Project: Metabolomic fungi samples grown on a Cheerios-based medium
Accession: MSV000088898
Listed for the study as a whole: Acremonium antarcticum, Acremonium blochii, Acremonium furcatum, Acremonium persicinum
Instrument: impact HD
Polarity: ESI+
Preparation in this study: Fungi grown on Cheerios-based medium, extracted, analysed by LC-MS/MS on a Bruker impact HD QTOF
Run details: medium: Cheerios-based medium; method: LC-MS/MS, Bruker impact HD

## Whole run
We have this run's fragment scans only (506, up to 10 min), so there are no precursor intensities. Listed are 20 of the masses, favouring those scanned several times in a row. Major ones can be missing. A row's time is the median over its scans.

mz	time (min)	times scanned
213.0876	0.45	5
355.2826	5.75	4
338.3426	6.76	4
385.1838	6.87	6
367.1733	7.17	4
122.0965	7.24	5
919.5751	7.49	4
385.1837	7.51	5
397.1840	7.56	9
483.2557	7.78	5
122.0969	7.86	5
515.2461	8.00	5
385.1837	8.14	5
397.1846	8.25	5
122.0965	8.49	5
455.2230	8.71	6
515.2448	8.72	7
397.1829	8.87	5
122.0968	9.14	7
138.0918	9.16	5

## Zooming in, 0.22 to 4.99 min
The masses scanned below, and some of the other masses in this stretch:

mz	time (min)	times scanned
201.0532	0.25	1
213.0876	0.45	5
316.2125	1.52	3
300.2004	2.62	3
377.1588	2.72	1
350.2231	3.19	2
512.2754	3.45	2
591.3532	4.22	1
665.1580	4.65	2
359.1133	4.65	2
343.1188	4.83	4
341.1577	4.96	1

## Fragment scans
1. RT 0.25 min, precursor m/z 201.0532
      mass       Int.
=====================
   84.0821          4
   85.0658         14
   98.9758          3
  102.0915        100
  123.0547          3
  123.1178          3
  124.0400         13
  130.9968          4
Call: Fragments with one fitting formula: 124.0400 C6H6NO2+. No confident formula. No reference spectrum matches.

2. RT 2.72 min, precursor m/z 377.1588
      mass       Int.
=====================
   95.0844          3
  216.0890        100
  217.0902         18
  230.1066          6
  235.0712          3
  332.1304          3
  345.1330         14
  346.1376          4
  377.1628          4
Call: C16H21N6O5+; most likely C16H20N6O5 as [M+H]+. No structure assigned.
Possible structures for C16H20N6O5 [M+H]+ (probability): 0.48 COC(=O)NC(CCc1c(C)nc2n(C)c3nc[nH]c3c(=O)n12)C(=O)OC | 0.52 something else
Assigned peaks: 345.1330 C15H17N6O4+ loss of CH4O | 216.0890 C10H10N5O+

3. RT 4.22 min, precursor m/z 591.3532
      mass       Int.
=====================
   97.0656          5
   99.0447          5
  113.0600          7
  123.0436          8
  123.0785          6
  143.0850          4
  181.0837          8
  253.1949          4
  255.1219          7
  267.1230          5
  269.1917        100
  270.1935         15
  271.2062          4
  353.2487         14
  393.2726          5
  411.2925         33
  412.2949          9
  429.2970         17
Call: C33H51O9+; most likely C33H50O9 as [M+H]+. No structure assigned.
Assigned peaks: 411.2925 C27H39O3+ | 353.2487 C24H33O2+ | 271.2062 C19H27O+ | 269.1917 C19H25O+ | 267.1230 C14H19O5+ | 253.1949 C19H25+ | 143.0850 C11H11+ | 113.0600 C6H9O2+ | 99.0447 C5H7O2+ | 97.0656 C6H9O+

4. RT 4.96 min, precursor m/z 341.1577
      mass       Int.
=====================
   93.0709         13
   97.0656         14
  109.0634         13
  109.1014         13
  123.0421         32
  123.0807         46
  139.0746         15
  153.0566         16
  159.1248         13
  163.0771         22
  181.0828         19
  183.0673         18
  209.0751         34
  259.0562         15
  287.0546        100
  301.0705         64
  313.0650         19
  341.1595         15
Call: Ion formula probably C15H26NaO7+. The call may need more than this one scan. Much of the strong signal is not assigned to this ion.

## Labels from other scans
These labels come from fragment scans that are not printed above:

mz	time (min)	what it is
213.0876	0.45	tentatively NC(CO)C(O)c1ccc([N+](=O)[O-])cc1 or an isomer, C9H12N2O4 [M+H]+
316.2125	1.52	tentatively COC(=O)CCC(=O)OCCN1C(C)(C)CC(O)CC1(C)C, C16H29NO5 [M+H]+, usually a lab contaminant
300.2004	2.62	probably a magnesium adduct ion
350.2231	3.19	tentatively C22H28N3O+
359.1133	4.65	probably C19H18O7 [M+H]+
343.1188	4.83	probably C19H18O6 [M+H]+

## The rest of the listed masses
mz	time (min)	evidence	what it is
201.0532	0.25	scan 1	unknown
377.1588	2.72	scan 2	probably C16H20N6O5 [M+H]+
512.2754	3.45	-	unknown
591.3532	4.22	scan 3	probably C33H50O9 [M+H]+
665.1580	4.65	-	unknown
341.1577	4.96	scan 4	tentatively C15H26NaO7+ (the spectrum may be mixed)